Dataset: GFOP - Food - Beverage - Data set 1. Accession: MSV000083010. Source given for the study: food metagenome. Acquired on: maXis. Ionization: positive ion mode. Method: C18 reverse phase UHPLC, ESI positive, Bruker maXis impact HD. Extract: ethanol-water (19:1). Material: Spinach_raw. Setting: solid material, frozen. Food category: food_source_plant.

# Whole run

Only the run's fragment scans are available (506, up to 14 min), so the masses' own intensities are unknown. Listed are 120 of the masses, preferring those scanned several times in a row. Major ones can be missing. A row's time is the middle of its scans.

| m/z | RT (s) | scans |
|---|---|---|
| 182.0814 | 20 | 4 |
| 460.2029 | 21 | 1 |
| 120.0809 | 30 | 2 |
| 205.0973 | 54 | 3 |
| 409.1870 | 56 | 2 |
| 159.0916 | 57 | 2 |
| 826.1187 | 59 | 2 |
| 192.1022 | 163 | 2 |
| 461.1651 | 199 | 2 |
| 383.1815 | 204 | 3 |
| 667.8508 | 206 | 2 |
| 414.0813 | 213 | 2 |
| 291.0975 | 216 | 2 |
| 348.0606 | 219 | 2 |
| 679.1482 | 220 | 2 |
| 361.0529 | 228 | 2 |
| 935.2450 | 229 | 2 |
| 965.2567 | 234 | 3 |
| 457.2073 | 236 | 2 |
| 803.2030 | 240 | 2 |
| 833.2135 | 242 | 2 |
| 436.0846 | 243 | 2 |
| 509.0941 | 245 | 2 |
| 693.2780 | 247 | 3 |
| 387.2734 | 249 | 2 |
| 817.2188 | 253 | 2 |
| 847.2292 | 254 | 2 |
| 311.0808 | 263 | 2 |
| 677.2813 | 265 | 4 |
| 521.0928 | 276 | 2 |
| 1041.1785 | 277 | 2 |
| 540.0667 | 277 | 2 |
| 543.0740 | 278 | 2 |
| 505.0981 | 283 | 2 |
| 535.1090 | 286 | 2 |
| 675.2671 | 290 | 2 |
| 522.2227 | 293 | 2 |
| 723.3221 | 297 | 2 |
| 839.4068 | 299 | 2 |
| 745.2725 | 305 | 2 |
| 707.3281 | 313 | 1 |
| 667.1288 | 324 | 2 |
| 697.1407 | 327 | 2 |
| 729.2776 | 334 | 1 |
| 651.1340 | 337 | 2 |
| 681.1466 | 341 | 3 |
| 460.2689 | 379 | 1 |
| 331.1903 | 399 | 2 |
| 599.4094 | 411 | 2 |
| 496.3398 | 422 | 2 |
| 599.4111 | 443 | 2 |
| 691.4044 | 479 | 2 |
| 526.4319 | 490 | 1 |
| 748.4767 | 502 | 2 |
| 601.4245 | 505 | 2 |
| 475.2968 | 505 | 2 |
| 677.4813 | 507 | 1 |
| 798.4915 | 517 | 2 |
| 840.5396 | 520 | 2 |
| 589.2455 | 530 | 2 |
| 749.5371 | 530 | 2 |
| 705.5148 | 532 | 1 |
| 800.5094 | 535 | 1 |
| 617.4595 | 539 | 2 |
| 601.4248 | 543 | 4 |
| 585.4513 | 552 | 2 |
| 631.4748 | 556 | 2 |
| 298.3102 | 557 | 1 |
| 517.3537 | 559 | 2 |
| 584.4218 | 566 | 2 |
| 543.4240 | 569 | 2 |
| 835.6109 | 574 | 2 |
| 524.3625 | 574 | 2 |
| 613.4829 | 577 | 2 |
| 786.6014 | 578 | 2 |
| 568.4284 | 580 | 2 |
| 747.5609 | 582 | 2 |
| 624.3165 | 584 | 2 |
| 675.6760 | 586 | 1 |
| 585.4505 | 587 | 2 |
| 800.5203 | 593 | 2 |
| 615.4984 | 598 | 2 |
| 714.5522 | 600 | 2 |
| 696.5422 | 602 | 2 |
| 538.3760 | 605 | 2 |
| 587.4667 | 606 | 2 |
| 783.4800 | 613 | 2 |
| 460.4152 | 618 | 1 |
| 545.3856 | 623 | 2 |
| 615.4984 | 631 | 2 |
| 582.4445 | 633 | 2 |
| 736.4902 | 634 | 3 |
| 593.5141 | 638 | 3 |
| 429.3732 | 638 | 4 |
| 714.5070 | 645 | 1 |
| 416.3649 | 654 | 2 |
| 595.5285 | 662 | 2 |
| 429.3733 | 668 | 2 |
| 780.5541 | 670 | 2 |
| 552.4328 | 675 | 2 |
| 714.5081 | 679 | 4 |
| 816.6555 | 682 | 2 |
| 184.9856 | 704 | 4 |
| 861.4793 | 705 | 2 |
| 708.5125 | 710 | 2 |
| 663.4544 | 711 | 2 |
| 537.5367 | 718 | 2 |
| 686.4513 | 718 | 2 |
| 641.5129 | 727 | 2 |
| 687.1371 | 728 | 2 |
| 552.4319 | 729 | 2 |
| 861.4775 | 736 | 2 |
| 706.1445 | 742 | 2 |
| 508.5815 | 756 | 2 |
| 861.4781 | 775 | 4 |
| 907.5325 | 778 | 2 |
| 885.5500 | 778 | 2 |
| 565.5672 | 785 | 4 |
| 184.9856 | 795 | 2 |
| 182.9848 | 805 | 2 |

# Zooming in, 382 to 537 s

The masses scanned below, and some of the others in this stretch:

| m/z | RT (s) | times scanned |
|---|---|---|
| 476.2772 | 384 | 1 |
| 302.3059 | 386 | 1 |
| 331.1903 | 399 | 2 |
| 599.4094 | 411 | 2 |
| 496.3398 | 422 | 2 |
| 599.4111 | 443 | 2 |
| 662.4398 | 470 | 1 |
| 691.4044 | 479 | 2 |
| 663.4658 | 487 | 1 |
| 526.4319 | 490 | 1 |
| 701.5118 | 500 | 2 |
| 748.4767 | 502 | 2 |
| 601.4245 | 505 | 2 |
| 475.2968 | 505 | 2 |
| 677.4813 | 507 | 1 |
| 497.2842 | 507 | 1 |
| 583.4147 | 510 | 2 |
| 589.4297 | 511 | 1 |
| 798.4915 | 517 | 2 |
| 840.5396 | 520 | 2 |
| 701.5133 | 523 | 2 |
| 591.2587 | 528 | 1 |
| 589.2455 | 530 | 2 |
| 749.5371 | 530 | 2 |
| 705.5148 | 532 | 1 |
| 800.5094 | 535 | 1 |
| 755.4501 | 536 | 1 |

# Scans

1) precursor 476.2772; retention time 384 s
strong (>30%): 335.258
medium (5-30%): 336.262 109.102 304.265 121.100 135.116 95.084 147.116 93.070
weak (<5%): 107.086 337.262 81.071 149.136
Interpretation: Fragments are those of a lysophosphatidylethanolamine. Mass fits LPE 18:3, C23H42NO7P, as [M+H]+.
Fragment ions: m/z 335.258 C21H35O3+ | m/z 304.265 C20H34NO+ | m/z 147.116 C11H15+ | m/z 135.116 C10H15+ | m/z 109.102 C8H13+ | m/z 107.086 C8H11+ | m/z 93.070 C7H9+

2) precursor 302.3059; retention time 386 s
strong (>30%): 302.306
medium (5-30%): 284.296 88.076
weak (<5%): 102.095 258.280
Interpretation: Ion formula C18H40NO2+; adduct and structure open. Estimated probability 1.00.
Fragment ions: m/z 302.306 precursor | m/z 284.296 C18H38NO+ (H2O lost) | m/z 88.076 C4H10NO+

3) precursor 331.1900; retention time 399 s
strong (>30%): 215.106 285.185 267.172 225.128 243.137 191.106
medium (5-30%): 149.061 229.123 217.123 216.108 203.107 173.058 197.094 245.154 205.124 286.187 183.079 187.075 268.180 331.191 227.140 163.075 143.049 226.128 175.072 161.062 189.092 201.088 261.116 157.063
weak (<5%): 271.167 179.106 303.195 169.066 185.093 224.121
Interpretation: Tentatively Carnosol, CC(C)c1cc2c(c(O)c1O)C13CCCC(C)(C)C1CC2OC3=O or a related isomer (C20H26O4, [M+H]+). Estimated probability 0.56. Likely class: Prenol lipids.
Ranked candidates for C20H26O4 [M+H]+: Carnosol, CC(C)c1cc2c(c(O)c1O)C13CCCC(C)(C)C1CC2OC3=O 25% | CC(C)c1cc(O)c2c(c1O)C1CC3C(C)(C)CCCC23C(=O)O1 6% | CC(C)c1cc2c(c(O)c1O)C1C3CCC(C)(C)C1CC2OC3=O 5% | CC(C)c1cc2c(c(O)c1O)C1(C(=O)O)CCCC3(C)CC31CC2 4% | not listed 60%
Fragment ions: m/z 331.191 precursor | m/z 303.195 C19H27O3+ (CO lost) | m/z 285.185 C19H25O2+ (CH2O2 lost) | m/z 245.154 C16H21O2+ (C4H6O2 lost) | m/z 243.137 C16H19O2+ (C4H8O2 lost) | m/z 229.123 C15H17O2+ | m/z 225.128 C16H17O+ | m/z 217.123 C14H17O2+ | m/z 215.106 C14H15O2+ | m/z 203.107 C13H15O2+ | m/z 191.106 C12H15O2+ | m/z 189.092 C12H13O2+ | m/z 187.075 C12H11O2+ | m/z 179.106 C11H15O2+ | m/z 169.066 C12H9O+ | m/z 163.075 C10H11O2+ | m/z 149.061 C9H9O2+ | m/z 143.049 C10H7O+

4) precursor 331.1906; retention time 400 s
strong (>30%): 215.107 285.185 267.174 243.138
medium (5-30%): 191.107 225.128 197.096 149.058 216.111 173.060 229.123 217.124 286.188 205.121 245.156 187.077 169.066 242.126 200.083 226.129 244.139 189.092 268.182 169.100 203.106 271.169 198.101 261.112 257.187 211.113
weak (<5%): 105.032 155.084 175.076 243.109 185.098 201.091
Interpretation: Formula C20H26O4, ion [M+H]+. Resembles carnosol (CC(C)c1cc2c(c(O)c1O)C13CCCC(C)(C)C1CC2OC3=O) but not peak for peak; possibly an isomer. (Prenol lipids).
Fragment ions: m/z 285.185 C19H25O2+ (CH2O2 lost) | m/z 271.169 C18H23O2+ (C2H4O2 lost) | m/z 267.174 C19H23O+ (CH2O2 + H2O lost) | m/z 261.112 C15H17O4+ (C5H10 lost) | m/z 243.138 C16H19O2+ (C4H8O2 lost) | m/z 229.123 C15H17O2+ | m/z 225.128 C16H17O+ | m/z 215.107 C14H15O2+ | m/z 203.106 C13H15O2+ | m/z 201.091 C13H13O2+ | m/z 197.096 C14H13O+ | m/z 191.107 C12H15O2+ | m/z 189.092 C12H13O2+ | m/z 175.076 C11H11O2+ | m/z 173.060 C11H9O2+

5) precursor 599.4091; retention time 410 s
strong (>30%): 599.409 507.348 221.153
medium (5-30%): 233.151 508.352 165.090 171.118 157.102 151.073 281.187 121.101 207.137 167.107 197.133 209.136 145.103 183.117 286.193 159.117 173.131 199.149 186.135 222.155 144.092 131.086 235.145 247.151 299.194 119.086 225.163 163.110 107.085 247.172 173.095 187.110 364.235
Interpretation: Best ion formula, uncertain: C40H55O4+.

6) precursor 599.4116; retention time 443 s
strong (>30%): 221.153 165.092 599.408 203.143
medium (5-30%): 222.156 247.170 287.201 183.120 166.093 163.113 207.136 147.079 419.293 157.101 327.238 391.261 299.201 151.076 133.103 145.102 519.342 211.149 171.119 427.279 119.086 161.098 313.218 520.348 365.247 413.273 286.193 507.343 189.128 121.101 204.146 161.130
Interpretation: Best ion formula, uncertain: C40H55O4+. Estimated probability 0.76. Likely class: Prenol lipids.
Fragment ions: m/z 599.408 precursor | m/z 365.247 C25H33O2+ | m/z 299.201 C20H27O2+ | m/z 287.201 C19H27O2+ | m/z 247.170 C16H23O2+ | m/z 221.153 C14H21O2+ | m/z 211.149 C16H19+ | m/z 203.143 C14H19O+ | m/z 189.128 C13H17O+ | m/z 165.092 C10H13O2+ | m/z 163.113 C11H15O+ | m/z 157.101 C12H13+ | m/z 151.076 C9H11O2+ | m/z 145.102 C11H13+ | m/z 121.101 C9H13+ | m/z 119.086 C9H11+

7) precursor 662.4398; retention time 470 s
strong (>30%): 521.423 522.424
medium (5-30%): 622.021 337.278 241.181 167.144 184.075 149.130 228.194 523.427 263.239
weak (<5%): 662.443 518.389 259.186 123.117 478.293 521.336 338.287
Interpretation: Best ion formula, uncertain: C34H65NO9P+.

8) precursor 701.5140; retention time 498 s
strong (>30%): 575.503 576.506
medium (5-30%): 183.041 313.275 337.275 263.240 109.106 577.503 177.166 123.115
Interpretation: Tentatively 1-palmitoyl-2-linoleoyl-glycero-3-phosphoethanol, CCCCCC=CCC=CCCCCCCCC(=O)OC(COC(=O)CCCCCCCCCCCCCCC)COP(=O)(O)OCC or a related isomer (C39H73O8P, [M+H]+). Estimated probability 0.55. Likely class: Glycerophospholipids.
Fragment ions: m/z 575.503 C37H67O4+ | m/z 337.275 C21H37O3+ | m/z 313.275 C19H37O3+ | m/z 183.041 C5H12O5P+

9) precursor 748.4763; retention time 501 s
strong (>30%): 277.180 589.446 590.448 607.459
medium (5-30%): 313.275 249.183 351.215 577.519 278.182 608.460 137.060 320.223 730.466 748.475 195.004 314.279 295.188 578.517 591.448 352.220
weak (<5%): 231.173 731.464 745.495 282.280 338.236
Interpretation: Best ion formula, uncertain: C38H71NO11P+. Estimated probability 0.59.
Fragment ions: m/z 748.475 precursor | m/z 730.466 C38H69NO10P+ (H2O lost) | m/z 607.459 C36H63O7+ | m/z 589.446 C36H61O6+ | m/z 577.519 C37H69O4+ | m/z 320.223 C19H30NO3+ | m/z 313.275 C19H37O3+ | m/z 277.180 C17H25O3+ | m/z 137.060 C8H9O2+

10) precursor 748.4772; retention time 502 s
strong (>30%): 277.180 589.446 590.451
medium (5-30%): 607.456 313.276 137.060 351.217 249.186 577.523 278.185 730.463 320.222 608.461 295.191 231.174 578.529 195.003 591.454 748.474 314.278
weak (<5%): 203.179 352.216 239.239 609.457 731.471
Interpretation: Best ion formula, uncertain: C38H71NO11P+. Estimated probability 0.59.
Fragment ions: m/z 748.474 precursor | m/z 730.463 C38H69NO10P+ (H2O lost) | m/z 607.456 C36H63O7+ | m/z 589.446 C36H61O6+ | m/z 351.217 C20H31O5+ | m/z 320.222 C19H30NO3+ | m/z 313.276 C22H35N+• | m/z 295.191 C17H27O4+ | m/z 277.180 C17H25O3+ | m/z 249.186 C16H25O2+ | m/z 231.174 C16H23O+ | m/z 203.179 C15H23+ | m/z 137.060 C8H9O2+

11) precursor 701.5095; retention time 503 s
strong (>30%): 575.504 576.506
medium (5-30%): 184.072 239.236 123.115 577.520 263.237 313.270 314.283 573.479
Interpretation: Tentatively 1-palmitoyl-2-linoleoyl-glycero-3-phosphoethanol, CCCCCC=CCC=CCCCCCCCC(=O)OC(COC(=O)CCCCCCCCCCCCCCC)COP(=O)(O)OCC or a related isomer (C39H73O8P, [M+H]+). Estimated probability 0.54. Likely class: Glycerophospholipids.
Fragment ions: m/z 577.520 C37H69O4+ | m/z 575.504 C37H67O4+ | m/z 263.237 C18H31O+

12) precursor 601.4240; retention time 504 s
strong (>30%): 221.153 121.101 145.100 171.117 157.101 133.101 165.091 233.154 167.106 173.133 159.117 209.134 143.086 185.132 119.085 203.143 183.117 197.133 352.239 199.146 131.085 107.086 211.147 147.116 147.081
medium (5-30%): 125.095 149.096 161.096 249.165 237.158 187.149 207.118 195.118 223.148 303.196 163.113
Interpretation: Ion formula C40H57O4+; adduct and structure open. Estimated probability 1.00. Likely class: Prenol lipids.
Fragment ions: m/z 352.239 C24H32O2+• | m/z 303.196 C19H27O3+ | m/z 249.165 C19H21+ | m/z 233.154 C15H21O2+ | m/z 223.148 C17H19+ | m/z 221.153 C14H21O2+ | m/z 211.147 C16H19+ | m/z 207.118 C16H15+ | m/z 203.143 C14H19O+ | m/z 197.133 C15H17+ | m/z 195.118 C15H15+ | m/z 187.149 C14H19+ | m/z 185.132 C14H17+ | m/z 183.117 C14H15+ | m/z 173.133 C13H17+ | m/z 171.117 C13H15+ | m/z 167.106 C10H15O2+ | m/z 165.091 C10H13O2+ | m/z 163.113 C11H15O+ | m/z 161.096 C11H13O+ | m/z 159.117 C12H15+ | m/z 157.101 C12H13+ | m/z 149.096 C10H13O+ | m/z 147.116 C11H15+ | m/z 147.081 C10H11O+ | m/z 145.100 C11H13+ | m/z 143.086 C11H11+ | m/z 133.101 C10H13+ | m/z 131.085 C10H11+ | m/z 121.101 C9H13+ | m/z 119.085 C9H11+ | m/z 107.086 C8H11+

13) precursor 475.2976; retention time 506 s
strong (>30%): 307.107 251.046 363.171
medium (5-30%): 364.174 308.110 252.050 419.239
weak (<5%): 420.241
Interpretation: Likely formula C28H43O4P ([M+H]+, ion C28H44O4P+). Estimated probability 0.90. Likely class: Organic phosphoric acids and derivatives.
Fragment ions: m/z 363.171 C20H28O4P+ | m/z 251.046 C12H12O4P+

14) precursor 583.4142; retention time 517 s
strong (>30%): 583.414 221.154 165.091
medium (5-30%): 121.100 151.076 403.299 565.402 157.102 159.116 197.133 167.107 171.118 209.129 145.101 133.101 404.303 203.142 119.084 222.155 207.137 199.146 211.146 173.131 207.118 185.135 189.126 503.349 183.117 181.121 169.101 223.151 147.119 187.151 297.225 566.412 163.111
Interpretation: Likely formula C40H54O3 ([M+H]+, ion C40H55O3+). Estimated probability 0.76. Likely class: Prenol lipids.
Fragment ions: m/z 583.414 precursor | m/z 403.299 C29H39O+ | m/z 221.154 C14H21O2+ | m/z 207.118 C16H15+ | m/z 203.142 C14H19O+ | m/z 197.133 C15H17+ | m/z 183.117 C14H15+ | m/z 171.118 C13H15+ | m/z 169.101 C13H13+ | m/z 167.107 C10H15O2+ | m/z 165.091 C10H13O2+ | m/z 163.111 C11H15O+ | m/z 157.102 C12H13+ | m/z 151.076 C9H11O2+ | m/z 145.101 C11H13+ | m/z 133.101 C10H13+ | m/z 121.100 C9H13+

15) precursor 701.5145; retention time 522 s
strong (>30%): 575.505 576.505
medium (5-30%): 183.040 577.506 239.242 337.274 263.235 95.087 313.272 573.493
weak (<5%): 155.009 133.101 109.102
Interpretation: Tentatively 1-palmitoyl-2-linoleoyl-glycero-3-phosphoethanol, CCCCCC=CCC=CCCCCCCCC(=O)OC(COC(=O)CCCCCCCCCCCCCCC)COP(=O)(O)OCC or a related isomer (C39H73O8P, [M+H]+). Estimated probability 0.55. Likely class: Glycerophospholipids.
Fragment ions: m/z 575.505 C37H67O4+ | m/z 337.274 C21H37O3+ | m/z 133.101 C10H13+

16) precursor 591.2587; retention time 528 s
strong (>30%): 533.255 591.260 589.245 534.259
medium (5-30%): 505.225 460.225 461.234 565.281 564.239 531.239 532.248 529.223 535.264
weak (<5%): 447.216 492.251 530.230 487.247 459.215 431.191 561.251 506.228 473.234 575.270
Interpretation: Best ion formula, uncertain: C32H40NaO9+. A better scan would help confirm this. Estimated probability 0.52.
Fragment ions: m/z 591.260 precursor | m/z 533.255 C32H37O7+ | m/z 531.239 C32H35O7+ | m/z 461.234 C29H33O5+ | m/z 460.225 C29H32O5+•

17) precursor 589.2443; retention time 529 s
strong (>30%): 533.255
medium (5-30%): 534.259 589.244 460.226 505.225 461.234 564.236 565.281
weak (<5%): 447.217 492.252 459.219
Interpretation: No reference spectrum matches. Formula candidates: C22H41N2O16+ 0.18; C29H42NaO9S+ 0.15.

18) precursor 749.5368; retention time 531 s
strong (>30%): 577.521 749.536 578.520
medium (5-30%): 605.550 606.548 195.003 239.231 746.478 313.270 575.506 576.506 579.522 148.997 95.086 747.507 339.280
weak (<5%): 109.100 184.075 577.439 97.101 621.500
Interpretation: Best ion formula, uncertain: C40H78O10P+.
Fragment ions: m/z 749.536 precursor | m/z 605.550 C39H73O4+ | m/z 577.521 C37H69O4+ | m/z 109.100 C8H13+ | m/z 97.101 C7H13+ | m/z 95.086 C7H11+

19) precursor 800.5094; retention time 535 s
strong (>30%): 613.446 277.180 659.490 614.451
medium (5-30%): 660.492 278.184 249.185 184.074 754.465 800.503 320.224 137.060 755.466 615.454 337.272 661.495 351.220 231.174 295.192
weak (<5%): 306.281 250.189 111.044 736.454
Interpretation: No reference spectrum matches. No formula scored well. Losses from the precursor: C2H8NO4P to 659.490. Low-mass fragments fit 137.060 C8H9O2+.

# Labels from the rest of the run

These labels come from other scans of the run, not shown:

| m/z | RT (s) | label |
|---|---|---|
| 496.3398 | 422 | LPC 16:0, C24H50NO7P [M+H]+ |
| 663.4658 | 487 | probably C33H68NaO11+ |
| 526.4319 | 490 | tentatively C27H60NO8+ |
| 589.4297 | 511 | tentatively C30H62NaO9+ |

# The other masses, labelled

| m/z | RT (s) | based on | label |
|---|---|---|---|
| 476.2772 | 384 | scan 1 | LPE 18:3, C23H42NO7P [M+H]+ |
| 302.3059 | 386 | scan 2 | C18H40NO2+ |
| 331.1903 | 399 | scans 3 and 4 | tentatively Carnosol or an isomer, C20H26O4 [M+H]+ |
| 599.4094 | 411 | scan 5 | tentatively C40H55O4+ |
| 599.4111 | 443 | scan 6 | tentatively C40H55O4+ |
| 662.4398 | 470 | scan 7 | tentatively C34H65NO9P+ |
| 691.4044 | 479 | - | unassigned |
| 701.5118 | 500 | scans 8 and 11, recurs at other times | tentatively 1-palmitoyl-2-linoleoyl-glycero-3-phosphoethanol or an isomer, C39H73O8P [M+H]+ (perhaps background, or a peak's tail) |
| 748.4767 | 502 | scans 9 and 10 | tentatively C38H71NO11P+ |
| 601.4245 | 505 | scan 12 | C40H57O4+ |
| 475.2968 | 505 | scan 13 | probably C28H43O4P [M+H]+ |
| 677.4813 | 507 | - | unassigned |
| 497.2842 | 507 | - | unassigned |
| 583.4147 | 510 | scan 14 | probably C40H54O3 [M+H]+ |
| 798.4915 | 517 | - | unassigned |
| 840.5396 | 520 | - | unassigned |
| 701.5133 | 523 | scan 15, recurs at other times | tentatively 1-palmitoyl-2-linoleoyl-glycero-3-phosphoethanol or an isomer, C39H73O8P [M+H]+ (perhaps background, or a peak's tail) |
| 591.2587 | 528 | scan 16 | tentatively C32H40NaO9+ |
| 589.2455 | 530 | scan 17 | unassigned |
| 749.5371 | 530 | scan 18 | tentatively C40H78O10P+ |
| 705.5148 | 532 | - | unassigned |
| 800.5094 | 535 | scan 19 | unassigned |
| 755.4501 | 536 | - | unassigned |